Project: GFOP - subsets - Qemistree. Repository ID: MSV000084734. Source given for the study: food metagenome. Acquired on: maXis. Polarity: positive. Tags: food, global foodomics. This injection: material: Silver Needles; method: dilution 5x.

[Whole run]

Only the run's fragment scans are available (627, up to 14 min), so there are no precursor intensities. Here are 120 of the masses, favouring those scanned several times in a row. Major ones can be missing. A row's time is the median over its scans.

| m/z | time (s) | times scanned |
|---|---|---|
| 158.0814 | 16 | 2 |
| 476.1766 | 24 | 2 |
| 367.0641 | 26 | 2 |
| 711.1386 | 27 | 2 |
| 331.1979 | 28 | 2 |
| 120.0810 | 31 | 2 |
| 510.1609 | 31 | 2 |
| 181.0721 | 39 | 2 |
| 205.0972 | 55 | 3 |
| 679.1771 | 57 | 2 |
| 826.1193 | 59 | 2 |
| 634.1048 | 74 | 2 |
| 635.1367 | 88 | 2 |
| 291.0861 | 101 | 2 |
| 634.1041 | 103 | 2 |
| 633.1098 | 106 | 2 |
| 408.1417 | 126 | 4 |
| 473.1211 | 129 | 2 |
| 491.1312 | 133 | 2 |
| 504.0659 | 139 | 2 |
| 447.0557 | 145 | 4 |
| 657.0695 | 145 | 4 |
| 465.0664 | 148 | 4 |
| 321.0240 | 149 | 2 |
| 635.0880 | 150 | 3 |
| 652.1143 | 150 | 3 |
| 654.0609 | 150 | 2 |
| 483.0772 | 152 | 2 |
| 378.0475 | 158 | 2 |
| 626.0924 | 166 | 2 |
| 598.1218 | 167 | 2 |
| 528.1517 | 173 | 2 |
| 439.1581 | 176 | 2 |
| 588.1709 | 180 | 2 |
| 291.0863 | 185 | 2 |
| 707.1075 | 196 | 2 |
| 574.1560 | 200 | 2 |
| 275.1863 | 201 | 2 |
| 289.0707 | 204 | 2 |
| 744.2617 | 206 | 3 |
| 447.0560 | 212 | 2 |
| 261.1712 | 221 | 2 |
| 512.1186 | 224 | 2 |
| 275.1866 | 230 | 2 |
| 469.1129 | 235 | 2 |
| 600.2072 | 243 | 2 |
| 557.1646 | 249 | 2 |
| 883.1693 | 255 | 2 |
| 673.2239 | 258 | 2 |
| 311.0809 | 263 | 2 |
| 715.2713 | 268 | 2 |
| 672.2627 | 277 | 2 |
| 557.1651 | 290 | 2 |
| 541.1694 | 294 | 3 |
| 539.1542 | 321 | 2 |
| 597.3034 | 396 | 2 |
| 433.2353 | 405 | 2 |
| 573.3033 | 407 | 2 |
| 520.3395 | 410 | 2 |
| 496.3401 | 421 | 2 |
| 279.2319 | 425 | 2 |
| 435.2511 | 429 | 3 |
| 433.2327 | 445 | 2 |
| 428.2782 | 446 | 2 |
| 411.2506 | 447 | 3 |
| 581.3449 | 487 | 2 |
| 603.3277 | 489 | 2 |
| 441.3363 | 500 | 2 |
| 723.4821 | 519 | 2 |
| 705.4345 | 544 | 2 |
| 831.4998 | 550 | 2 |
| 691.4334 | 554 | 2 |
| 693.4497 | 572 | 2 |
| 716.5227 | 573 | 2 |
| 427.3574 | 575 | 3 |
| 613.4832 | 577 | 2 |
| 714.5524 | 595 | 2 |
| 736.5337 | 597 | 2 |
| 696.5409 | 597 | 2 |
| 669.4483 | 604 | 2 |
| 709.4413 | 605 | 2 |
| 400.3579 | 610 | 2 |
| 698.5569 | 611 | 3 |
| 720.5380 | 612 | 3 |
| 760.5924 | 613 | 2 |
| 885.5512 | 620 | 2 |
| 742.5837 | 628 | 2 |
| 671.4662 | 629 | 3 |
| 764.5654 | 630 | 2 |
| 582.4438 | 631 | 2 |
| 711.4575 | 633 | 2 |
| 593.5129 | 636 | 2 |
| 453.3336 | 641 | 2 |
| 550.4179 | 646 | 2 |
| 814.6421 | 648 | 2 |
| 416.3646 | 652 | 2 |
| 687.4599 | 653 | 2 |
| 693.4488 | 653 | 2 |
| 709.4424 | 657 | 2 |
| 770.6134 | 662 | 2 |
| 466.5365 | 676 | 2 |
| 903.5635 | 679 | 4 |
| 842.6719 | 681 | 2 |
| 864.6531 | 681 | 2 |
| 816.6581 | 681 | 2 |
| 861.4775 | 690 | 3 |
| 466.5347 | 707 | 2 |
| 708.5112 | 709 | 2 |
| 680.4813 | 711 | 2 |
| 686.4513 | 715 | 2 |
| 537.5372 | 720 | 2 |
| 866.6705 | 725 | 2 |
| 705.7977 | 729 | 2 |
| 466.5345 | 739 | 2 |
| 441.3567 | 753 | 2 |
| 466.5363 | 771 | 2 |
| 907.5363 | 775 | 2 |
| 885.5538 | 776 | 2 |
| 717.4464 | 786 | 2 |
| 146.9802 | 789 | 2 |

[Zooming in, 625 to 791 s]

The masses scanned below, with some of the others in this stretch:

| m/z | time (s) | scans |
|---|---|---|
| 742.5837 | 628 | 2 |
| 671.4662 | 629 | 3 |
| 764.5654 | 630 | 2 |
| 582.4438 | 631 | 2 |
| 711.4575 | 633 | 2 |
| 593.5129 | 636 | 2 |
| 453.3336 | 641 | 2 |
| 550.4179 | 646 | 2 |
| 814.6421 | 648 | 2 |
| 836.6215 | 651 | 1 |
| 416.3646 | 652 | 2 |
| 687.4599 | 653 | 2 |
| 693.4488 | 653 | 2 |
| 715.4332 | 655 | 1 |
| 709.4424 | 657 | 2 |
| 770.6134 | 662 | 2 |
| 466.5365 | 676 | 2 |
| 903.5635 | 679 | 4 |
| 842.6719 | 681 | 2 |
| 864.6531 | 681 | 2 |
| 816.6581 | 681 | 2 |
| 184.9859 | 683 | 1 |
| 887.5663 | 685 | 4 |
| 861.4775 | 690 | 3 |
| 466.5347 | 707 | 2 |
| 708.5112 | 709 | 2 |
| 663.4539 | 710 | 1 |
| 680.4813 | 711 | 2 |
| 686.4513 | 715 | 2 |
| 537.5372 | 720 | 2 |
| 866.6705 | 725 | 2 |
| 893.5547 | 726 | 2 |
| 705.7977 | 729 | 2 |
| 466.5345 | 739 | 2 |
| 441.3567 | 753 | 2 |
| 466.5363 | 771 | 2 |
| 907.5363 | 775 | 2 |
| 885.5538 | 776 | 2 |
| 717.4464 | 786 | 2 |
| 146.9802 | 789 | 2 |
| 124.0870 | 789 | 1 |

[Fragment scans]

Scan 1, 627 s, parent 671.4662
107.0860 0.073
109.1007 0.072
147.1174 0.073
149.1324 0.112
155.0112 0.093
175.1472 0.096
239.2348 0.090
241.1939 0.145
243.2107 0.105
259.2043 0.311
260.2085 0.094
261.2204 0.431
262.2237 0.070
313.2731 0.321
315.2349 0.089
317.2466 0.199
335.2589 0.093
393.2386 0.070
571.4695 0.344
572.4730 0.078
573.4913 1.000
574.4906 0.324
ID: Precursor loses H3PO4 to 573.4913. Low-mass fragments fit 149.1324 C11H17+, 147.1174 C11H15+, 109.1007 C8H13+, 107.0860 C8H11+. Formula: undetermined. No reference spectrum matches.

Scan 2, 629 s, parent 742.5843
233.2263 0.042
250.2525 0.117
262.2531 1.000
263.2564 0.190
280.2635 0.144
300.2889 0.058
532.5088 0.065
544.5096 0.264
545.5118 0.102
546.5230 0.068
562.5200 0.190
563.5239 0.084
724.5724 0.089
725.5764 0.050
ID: Likely formula C42H79NO9 ([M+H]+, ion C42H80NO9+). Confidence 1.00. Class: Sphingolipids.
Fragment ions:
  724.5724 C42H78NO8+ (H2O lost)
  562.5200 C36H68NO3+
  546.5230 C36H68NO2+
  544.5096 C36H66NO2+
  532.5088 C35H66NO2+
  300.2889 C18H38NO2+
  280.2635 C18H34NO+
  262.2531 C18H32N+
  250.2525 C17H32N+
  233.2263 C17H29+

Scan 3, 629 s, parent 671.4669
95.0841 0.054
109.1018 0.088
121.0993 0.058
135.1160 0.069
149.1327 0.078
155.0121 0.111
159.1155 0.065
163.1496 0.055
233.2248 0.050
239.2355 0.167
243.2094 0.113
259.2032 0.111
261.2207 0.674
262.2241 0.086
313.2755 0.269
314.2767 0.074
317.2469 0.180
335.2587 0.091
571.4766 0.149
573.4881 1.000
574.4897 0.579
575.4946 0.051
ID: Tentative composition C37H68O8P+. The call may need more than this one scan. Confidence 0.64.
Fragment ions:
  573.4881 C37H65O4+ (H3PO4 lost)
  335.2587 C21H35O3+
  317.2469 C21H33O2+
  261.2207 C18H29O+
  149.1327 C11H17+
  109.1018 C8H13+

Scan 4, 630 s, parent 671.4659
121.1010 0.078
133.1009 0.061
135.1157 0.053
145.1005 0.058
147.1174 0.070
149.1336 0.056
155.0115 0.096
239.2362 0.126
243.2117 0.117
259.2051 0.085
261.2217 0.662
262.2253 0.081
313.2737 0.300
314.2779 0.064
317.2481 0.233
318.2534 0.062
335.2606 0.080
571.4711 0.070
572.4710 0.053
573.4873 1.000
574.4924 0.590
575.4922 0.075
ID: Likely formula C37H67O8P ([M+H]+, ion C37H68O8P+). Confidence 0.96. Class: Glycerophospholipids.
Fragment ions:
  573.4873 C37H65O4+ (H3PO4 lost)
  571.4711 C37H63O4+
  317.2481 C21H33O2+
  313.2737 C19H37O3+
  261.2217 C18H29O+
  259.2051 C18H27O+
  243.2117 C18H27+
  155.0115 C3H8O5P+
  149.1336 C11H17+
  147.1174 C11H15+
  145.1005 C11H13+
  133.1009 C10H13+
  121.1010 C9H13+

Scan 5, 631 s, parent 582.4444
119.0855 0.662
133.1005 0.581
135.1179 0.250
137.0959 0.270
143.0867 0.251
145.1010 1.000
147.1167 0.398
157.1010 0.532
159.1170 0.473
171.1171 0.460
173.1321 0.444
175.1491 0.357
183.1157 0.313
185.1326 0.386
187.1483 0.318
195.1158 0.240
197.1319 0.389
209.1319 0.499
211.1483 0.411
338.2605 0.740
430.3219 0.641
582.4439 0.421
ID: Low-mass fragments fit 173.1321 C13H17+, 171.1171 C13H15+, 159.1170 C12H15+, 157.1010 C12H13+, 147.1167 C11H15+, 145.1010 C11H13+, 137.0959 C9H13O+, 119.0855 C9H11+. Formula: undetermined. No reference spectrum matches.

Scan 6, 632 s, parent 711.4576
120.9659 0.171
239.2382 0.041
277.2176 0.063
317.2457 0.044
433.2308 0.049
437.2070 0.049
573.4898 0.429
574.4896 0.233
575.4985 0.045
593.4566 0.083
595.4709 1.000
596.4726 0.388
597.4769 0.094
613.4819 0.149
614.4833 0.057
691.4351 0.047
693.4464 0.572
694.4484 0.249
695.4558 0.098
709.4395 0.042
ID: Precursor loses H2O to 693.4464, H3PO4 to 613.4819. Formula: undetermined. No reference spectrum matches.

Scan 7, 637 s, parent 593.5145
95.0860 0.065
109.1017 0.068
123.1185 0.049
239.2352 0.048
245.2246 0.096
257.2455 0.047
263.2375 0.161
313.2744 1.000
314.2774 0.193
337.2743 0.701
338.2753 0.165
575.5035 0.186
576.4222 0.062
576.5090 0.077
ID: Tentative composition C37H69O5+.
Fragment ions:
  575.5035 C37H67O4+ (H2O lost)
  337.2743 C21H37O3+
  313.2744 C19H37O3+
  263.2375 C18H31O+
  109.1017 C8H13+
  95.0860 C7H11+

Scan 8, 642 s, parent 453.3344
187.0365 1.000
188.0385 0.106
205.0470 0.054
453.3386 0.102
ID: Tentative composition C28H46NaO3+. Confidence 0.58.
Fragment ions:
  453.3386 C28H46NaO3+ (precursor)
  187.0365 C9H8NaO3+
Ranked candidates for C28H46O3 [M+Na]+:
  Cc1c(O)cc2c(c1C=O)OC(C)(CCCC(C)CCCC(C)CCCC(C)C)CC2 11%
  Cc1cc(O)c(C=O)c2c1OC(C)(CCCC(C)CCCC(C)CCCC(C)C)CC2 10%
  CC(=O)c1c(O)ccc2c1OC(C)(CCCC(C)CCCC(C)CCCC(C)C)CC2 6%
  CC(=O)c1cc2c(cc1O)OC(C)(CCCC(C)CCCC(C)CCCC(C)C)CC2 4%
  none of these 69%

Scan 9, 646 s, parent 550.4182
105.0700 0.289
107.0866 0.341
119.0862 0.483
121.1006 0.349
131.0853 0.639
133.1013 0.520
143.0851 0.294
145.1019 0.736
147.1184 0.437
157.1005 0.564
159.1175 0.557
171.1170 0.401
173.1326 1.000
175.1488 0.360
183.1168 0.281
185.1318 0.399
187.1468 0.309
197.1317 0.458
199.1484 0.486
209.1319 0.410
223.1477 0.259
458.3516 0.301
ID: Low-mass fragments fit 173.1326 C13H17+, 171.1170 C13H15+, 159.1175 C12H15+, 145.1019 C11H13+, 143.0851 C11H11+, 133.1013 C10H13+, 131.0853 C10H11+, 119.0862 C9H11+, 105.0700 C8H9+. Formula: undetermined. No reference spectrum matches.

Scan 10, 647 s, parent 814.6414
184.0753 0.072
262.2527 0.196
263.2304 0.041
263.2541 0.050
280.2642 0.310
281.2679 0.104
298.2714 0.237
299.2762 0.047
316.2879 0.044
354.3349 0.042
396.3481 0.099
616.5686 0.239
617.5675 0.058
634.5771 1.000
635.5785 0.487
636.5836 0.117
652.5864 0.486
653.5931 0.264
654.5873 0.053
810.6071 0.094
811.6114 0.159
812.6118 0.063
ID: A weak lead: HexCer 40:2;O4, C46H87NO10, [M+H]+. Confidence 0.54.
Fragment ions:
  652.5864 C40H78NO5+
  634.5771 C40H76NO4+
  617.5675 C44H73O+
  616.5686 C40H74NO3+
  396.3481 C24H46NO3+
  280.2642 C18H34NO+
  262.2527 C18H32N+
  184.0753 C12H10NO+

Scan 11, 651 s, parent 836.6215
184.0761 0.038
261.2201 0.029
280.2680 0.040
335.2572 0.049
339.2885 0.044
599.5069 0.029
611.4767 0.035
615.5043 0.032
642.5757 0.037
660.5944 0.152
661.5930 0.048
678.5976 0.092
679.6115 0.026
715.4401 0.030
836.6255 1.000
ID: Comes out with scan 10, and the two masses fit one molecule, C46H87NO10, as [M+H]+ there and [M+Na]+ here. [M+Na]+ of HexCer 40:2;O4, C46H87NO10. Another ion of the same compound would help confirm this. Confidence 0.91.
Fragment ions:
  836.6255 C46H87NNaO10+ (precursor)
  660.5944 C42H78NO4+
  611.4767 C35H65NO7+•
  261.2201 C16H30NaO+
  184.0761 C12H10NO+

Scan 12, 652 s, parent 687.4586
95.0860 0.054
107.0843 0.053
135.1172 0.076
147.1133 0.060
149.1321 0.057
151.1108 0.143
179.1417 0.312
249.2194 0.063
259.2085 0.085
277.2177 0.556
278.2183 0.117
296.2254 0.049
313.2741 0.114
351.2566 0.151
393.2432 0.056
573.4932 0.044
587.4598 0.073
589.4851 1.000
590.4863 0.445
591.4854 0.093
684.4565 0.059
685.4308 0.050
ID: Likely formula C37H67O9P ([M+H]+, ion C37H68O9P+).

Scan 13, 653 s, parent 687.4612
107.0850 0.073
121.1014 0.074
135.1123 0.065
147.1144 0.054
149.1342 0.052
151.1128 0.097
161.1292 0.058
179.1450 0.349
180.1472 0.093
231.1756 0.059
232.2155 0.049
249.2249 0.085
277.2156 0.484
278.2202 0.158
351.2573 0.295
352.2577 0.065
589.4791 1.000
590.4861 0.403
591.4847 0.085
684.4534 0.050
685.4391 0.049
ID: Low-mass fragments fit 161.1292 C7H17N2O2+, 121.1014 C9H13+. Formula: undetermined. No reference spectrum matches.

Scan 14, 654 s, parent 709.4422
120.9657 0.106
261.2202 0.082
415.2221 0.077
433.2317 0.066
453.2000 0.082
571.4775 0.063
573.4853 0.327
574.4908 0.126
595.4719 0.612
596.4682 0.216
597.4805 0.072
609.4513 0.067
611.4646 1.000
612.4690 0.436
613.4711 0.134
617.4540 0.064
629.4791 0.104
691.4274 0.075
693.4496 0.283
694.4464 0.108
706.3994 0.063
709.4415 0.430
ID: Comes out with scan 12, and the two masses fit one molecule, C37H67O9P, as [M+H]+ there and [M+Na]+ here. The ion is then C37H67NaO9P+.

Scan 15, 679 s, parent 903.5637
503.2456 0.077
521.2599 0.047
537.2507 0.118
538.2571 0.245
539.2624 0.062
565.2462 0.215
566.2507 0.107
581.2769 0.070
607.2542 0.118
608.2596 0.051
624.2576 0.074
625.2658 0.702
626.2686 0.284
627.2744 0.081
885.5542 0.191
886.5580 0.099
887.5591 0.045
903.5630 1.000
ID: Tentative composition C55H75N4O7+. The call may need more than this one scan. Confidence 0.63.
Fragment ions:
  903.5630 C55H75N4O7+ (precursor)
  886.5580 C55H74N4O6+•
  885.5542 C55H73N4O6+ (H2O lost)
  625.2658 C35H37N4O7+
  624.2576 C35H36N4O7+•
  607.2542 C35H35N4O6+
  581.2769 C34H37N4O5+
  565.2462 C33H33N4O5+
  538.2571 C29H36N3O7+
  537.2507 C32H33N4O4+
  503.2456 C32H31N4O2+
Ranked candidates for C55H74N4O7 [M+H]+:
  C=Cc1c(C)c2cc3nc(c4c5nc(cc6[nH]c(cc1[nH]2)c(C)c6CC)C(C)=C5C(=O)OC4(O)C(=O)OC)C(CCC(=O)OCC=C(C)CCCC(C)CCCC(C)CCCC(C)C)C3C 10%
  none of these 90%

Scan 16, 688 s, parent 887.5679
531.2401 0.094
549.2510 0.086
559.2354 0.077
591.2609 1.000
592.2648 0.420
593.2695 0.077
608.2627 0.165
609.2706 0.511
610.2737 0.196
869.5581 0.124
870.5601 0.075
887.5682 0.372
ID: Tentative composition C55H75N4O6+. The call may need more than this one scan. Confidence 0.70.
Fragment ions:
  887.5682 C55H75N4O6+ (precursor)
  869.5581 C55H73N4O5+ (H2O lost)
  609.2706 C35H37N4O6+
  608.2627 C35H36N4O6+•
  591.2609 C35H35N4O5+
  559.2354 C34H31N4O4+
  549.2510 C33H33N4O4+
  531.2401 C33H31N4O3+
Ranked candidates for C55H74N4O6 [M+H]+:
  Bacteriochlorophyll B, CC=C1c2cc3[nH]c4c(c3C)C(=O)C(C(=O)OC)c4c3nc(cc4[nH]c(cc(n2)C1C)c(C(C)=O)c4C)C(C)C3CCC(=O)OCC=C(C)CCCC(C)CCCC(C)CCCC(C)C 12%
  C=Cc1c2[nH]c(c1C)C=C1NC(=C3c4[nH]c(c(C)c4C(=O)C3C(=O)OC)C=c3[nH]c(c(C=O)c3CC)=C2)C(CCC(=O)OCC=C(C)CCCC(C)CCCC(C)CCCC(C)C)C1C 4%
  none of these 84%

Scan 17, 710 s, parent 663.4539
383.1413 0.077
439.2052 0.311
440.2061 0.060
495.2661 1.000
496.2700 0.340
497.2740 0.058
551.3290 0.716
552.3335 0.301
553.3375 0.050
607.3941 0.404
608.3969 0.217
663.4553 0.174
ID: [M+H]+ of Tris(2,4-di-tert-butylphenyl)phosphate (C42H63O4P); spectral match. C(C)(C)(C)c1ccc(OP(=O)(Oc2ccc(C(C)(C)C)cc2C(C)(C)C)Oc2ccc(C(C)(C)C)cc2C(C)(C)C)c(C(C)(C)C)c1. Compound class: Organic acids and derivatives / Organic phosphoric acids and derivatives.
Fragment ions:
  663.4553 C42H64O4P+ (precursor)
  607.3941 C38H56O4P+ (C4H8 lost)
  551.3290 C34H48O4P+
  495.2661 C30H40O4P+
  439.2052 C26H32O4P+
  383.1413 C22H24O4P+

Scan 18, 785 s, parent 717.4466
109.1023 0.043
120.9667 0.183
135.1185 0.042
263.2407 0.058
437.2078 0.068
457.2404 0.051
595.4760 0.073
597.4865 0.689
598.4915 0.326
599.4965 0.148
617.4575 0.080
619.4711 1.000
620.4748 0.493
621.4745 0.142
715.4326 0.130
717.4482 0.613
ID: Likely formula C39H67O8P ([M+Na]+, ion C39H67NaO8P+). Confidence 0.98. Class: Glycerophospholipids.
Fragment ions:
  717.4482 C39H67NaO8P+ (precursor)
  619.4711 C39H64NaO4+ (H3PO4 lost)
  597.4865 C37H66NaO4+
  109.1023 C8H13+

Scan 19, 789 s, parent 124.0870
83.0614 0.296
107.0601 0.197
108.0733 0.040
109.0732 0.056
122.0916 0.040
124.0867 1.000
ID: Composition C6H10N3+; not identified further. Confidence 1.00.
Fragment ions:
  124.0867 C6H10N3+ (precursor)
  107.0601 C6H7N2+ (NH3 lost)
  83.0614 C4H7N2+ (C2H3N lost)

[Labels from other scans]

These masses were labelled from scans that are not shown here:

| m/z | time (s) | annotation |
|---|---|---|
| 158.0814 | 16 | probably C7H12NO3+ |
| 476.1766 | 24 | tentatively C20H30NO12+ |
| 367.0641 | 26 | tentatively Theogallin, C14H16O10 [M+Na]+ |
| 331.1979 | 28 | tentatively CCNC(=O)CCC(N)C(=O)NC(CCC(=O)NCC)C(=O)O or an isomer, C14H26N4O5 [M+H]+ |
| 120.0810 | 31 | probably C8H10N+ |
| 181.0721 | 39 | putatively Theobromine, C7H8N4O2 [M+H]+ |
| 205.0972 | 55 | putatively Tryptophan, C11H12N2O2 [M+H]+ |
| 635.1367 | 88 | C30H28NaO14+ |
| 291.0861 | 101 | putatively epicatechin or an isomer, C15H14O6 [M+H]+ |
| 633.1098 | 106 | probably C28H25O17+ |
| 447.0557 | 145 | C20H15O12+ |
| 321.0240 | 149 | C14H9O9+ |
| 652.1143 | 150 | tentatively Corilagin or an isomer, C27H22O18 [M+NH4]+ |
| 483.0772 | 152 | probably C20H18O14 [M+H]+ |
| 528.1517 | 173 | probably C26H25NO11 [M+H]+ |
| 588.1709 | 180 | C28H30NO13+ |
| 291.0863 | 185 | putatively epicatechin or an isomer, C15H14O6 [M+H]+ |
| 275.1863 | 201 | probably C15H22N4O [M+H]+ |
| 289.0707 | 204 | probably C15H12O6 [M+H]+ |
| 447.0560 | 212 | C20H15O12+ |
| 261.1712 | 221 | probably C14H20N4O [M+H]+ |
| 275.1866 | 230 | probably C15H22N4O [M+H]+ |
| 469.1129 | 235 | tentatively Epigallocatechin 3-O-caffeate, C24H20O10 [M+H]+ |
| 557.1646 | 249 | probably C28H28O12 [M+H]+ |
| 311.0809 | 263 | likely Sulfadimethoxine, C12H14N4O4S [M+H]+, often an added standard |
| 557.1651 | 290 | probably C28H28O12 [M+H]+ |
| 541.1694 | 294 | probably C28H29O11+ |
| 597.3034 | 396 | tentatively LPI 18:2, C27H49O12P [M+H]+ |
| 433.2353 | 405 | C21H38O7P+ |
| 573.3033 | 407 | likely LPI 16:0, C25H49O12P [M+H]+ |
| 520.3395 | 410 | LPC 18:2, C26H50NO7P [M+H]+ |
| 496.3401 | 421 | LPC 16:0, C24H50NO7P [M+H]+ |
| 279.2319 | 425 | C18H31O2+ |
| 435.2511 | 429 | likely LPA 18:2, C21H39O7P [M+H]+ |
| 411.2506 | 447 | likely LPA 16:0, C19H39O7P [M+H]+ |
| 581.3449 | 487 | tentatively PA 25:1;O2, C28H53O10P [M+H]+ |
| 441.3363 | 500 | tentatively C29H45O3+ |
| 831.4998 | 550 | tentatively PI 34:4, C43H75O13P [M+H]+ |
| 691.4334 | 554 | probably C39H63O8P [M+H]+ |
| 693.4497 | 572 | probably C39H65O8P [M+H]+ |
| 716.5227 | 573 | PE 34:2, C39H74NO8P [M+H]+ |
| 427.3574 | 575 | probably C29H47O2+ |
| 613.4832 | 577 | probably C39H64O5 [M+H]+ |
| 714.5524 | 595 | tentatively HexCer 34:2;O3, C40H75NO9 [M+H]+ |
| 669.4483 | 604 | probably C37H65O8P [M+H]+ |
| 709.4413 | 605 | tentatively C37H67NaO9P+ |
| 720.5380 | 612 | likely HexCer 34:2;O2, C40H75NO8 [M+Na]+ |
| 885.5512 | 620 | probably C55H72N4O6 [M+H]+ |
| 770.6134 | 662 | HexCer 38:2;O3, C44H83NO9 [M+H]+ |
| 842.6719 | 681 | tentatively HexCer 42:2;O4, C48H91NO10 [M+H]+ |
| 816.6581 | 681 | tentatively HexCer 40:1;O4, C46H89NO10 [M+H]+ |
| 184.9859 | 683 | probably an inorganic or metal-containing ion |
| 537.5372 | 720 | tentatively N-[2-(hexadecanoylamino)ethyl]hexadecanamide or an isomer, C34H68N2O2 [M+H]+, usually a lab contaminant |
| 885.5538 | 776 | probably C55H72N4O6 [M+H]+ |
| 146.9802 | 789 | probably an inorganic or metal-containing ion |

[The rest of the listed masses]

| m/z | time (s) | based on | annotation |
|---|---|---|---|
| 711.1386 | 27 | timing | probably [2M+Na]+ of the molecule that gives 367.0641 (tentatively Theogallin) |
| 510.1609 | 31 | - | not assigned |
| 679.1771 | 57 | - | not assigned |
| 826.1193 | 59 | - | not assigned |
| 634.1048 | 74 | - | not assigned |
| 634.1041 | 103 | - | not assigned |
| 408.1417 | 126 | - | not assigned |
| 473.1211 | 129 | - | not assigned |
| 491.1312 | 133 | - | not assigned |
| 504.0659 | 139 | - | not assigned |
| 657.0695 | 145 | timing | probably [M+Na]+ of the molecule that gives 652.1143 (tentatively Corilagin or an isomer) |
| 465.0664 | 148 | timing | probably [M+H-H2O]+ of the molecule that gives 483.0772 (C20H18O14) |
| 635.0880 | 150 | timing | probably [M+H]+ of the molecule that gives 652.1143 (tentatively Corilagin or an isomer) |
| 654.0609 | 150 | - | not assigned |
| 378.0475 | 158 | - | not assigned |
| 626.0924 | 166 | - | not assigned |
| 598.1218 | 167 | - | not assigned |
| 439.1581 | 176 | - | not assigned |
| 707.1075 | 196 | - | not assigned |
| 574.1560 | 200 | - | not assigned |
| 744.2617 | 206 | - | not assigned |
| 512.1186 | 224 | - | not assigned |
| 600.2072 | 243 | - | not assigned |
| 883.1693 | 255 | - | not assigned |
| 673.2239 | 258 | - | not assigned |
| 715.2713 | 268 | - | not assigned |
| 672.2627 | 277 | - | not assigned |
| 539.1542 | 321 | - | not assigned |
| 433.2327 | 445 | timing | probably [M+Na]+ of the molecule that gives 411.2506 (likely LPA 16:0) |
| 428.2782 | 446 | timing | probably [M+NH4]+ of the molecule that gives 411.2506 (likely LPA 16:0) |
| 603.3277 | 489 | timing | probably [M+Na]+ of the molecule that gives 581.3449 (tentatively PA 25:1;O2) |
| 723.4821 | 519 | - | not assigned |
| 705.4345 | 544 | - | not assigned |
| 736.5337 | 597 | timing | probably [M+Na]+ of the molecule that gives 714.5524 (tentatively HexCer 34:2;O3) |
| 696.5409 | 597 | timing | probably [M+H-H2O]+ of the molecule that gives 714.5524 (tentatively HexCer 34:2;O3) |
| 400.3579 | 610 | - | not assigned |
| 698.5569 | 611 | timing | probably [M+H]+ of the molecule that gives 720.5380 (likely HexCer 34:2;O2) |
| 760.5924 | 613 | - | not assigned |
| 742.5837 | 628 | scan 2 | probably C42H79NO9 [M+H]+ |
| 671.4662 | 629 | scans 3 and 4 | probably C37H67O8P [M+H]+ |
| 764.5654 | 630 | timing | probably [M+Na]+ of the molecule that gives 742.5837 (C42H79NO9) |
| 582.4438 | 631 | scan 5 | not assigned |
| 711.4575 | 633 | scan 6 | not assigned |
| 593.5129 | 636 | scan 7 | tentatively C37H69O5+ |
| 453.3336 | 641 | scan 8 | tentatively C28H46NaO3+ |
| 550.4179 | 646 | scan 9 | not assigned |
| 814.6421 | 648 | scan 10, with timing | probably [M+H]+ of the molecule that gives 836.6215 (likely HexCer 40:2;O4) |
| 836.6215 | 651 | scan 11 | likely HexCer 40:2;O4, C46H87NO10 [M+Na]+ |
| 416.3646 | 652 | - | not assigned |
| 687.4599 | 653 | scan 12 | probably C37H67O9P [M+H]+ |
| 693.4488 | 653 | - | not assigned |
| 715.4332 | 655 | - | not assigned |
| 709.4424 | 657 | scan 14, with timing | probably [M+Na]+ of the molecule that gives 687.4599 (C37H67O9P) |
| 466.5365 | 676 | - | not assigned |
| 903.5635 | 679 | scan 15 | tentatively C55H75N4O7+ |
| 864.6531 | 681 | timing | probably [M+Na]+ of the molecule that gives 842.6719 (tentatively HexCer 42:2;O4) |
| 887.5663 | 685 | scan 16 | tentatively C55H75N4O6+ |
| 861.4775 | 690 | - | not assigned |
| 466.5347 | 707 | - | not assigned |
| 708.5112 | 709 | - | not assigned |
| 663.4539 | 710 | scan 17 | putatively Tris(2,4-di-tert-butylphenyl)phosphate, C42H63O4P [M+H]+, usually a lab contaminant |
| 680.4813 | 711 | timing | probably [M+NH4]+ of the molecule that gives 663.4539 (putatively Tris(2,4-di-tert-butylphenyl)phosphate), usually a lab contaminant |
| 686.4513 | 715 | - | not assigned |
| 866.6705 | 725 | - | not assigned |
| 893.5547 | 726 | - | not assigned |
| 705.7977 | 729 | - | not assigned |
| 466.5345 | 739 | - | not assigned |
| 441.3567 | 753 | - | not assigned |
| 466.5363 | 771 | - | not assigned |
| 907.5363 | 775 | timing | probably [M+Na]+ of the molecule that gives 885.5538 (C55H72N4O6) |
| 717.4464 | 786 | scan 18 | probably C39H67O8P [M+Na]+ |
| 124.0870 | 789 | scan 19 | C6H10N3+ |

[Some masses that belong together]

- At 26 s, 2 masses probably come from one molecule, tentatively Theogallin (C14H16O10): 367.0641 [M+Na]+ and 711.1386 [2M+Na]+.
- At 150 s, 3 masses probably come from one molecule, tentatively Corilagin or an isomer (C27H22O18): 652.1143 [M+NH4]+, 635.0880 [M+H]+ and 657.0695 [M+Na]+.
- At 152 s, 2 masses probably come from one molecule, C20H18O14: 483.0772 [M+H]+ and 465.0664 [M+H-H2O]+.
- At 447 s, 3 masses probably come from one molecule, likely LPA 16:0 (C19H39O7P): 411.2506 [M+H]+, 433.2327 [M+Na]+ and 428.2782 [M+NH4]+.
- At 487 s, 2 masses probably come from one molecule, tentatively PA 25:1;O2 (C28H53O10P): 581.3449 [M+H]+ and 603.3277 [M+Na]+.
- At 595 s, 3 masses probably come from one molecule, tentatively HexCer 34:2;O3 (C40H75NO9): 714.5524 [M+H]+, 736.5337 [M+Na]+ and 696.5409 [M+H-H2O]+.
- At 612 s, 2 masses probably come from one molecule, likely HexCer 34:2;O2 (C40H75NO8): 720.5380 [M+Na]+ and 698.5569 [M+H]+.
- At 628 s, 2 masses probably come from one molecule, C42H79NO9: 742.5837 [M+H]+ and 764.5654 [M+Na]+.
- At 651 s, 2 masses probably come from one molecule, likely HexCer 40:2;O4 (C46H87NO10): 836.6215 [M+Na]+ and 814.6421 [M+H]+.
- At 653 s, 2 masses probably come from one molecule, C37H67O9P: 687.4599 [M+H]+ and 709.4424 [M+Na]+.
- At 681 s, 2 masses probably come from one molecule, tentatively HexCer 42:2;O4 (C48H91NO10): 842.6719 [M+H]+ and 864.6531 [M+Na]+.
- At 710 s, 2 masses probably come from one molecule, putatively Tris(2,4-di-tert-butylphenyl)phosphate (C42H63O4P), usually a lab contaminant: 663.4539 [M+H]+ and 680.4813 [M+NH4]+.
- At 776 s, 2 masses probably come from one molecule, C55H72N4O6: 885.5538 [M+H]+ and 907.5363 [M+Na]+.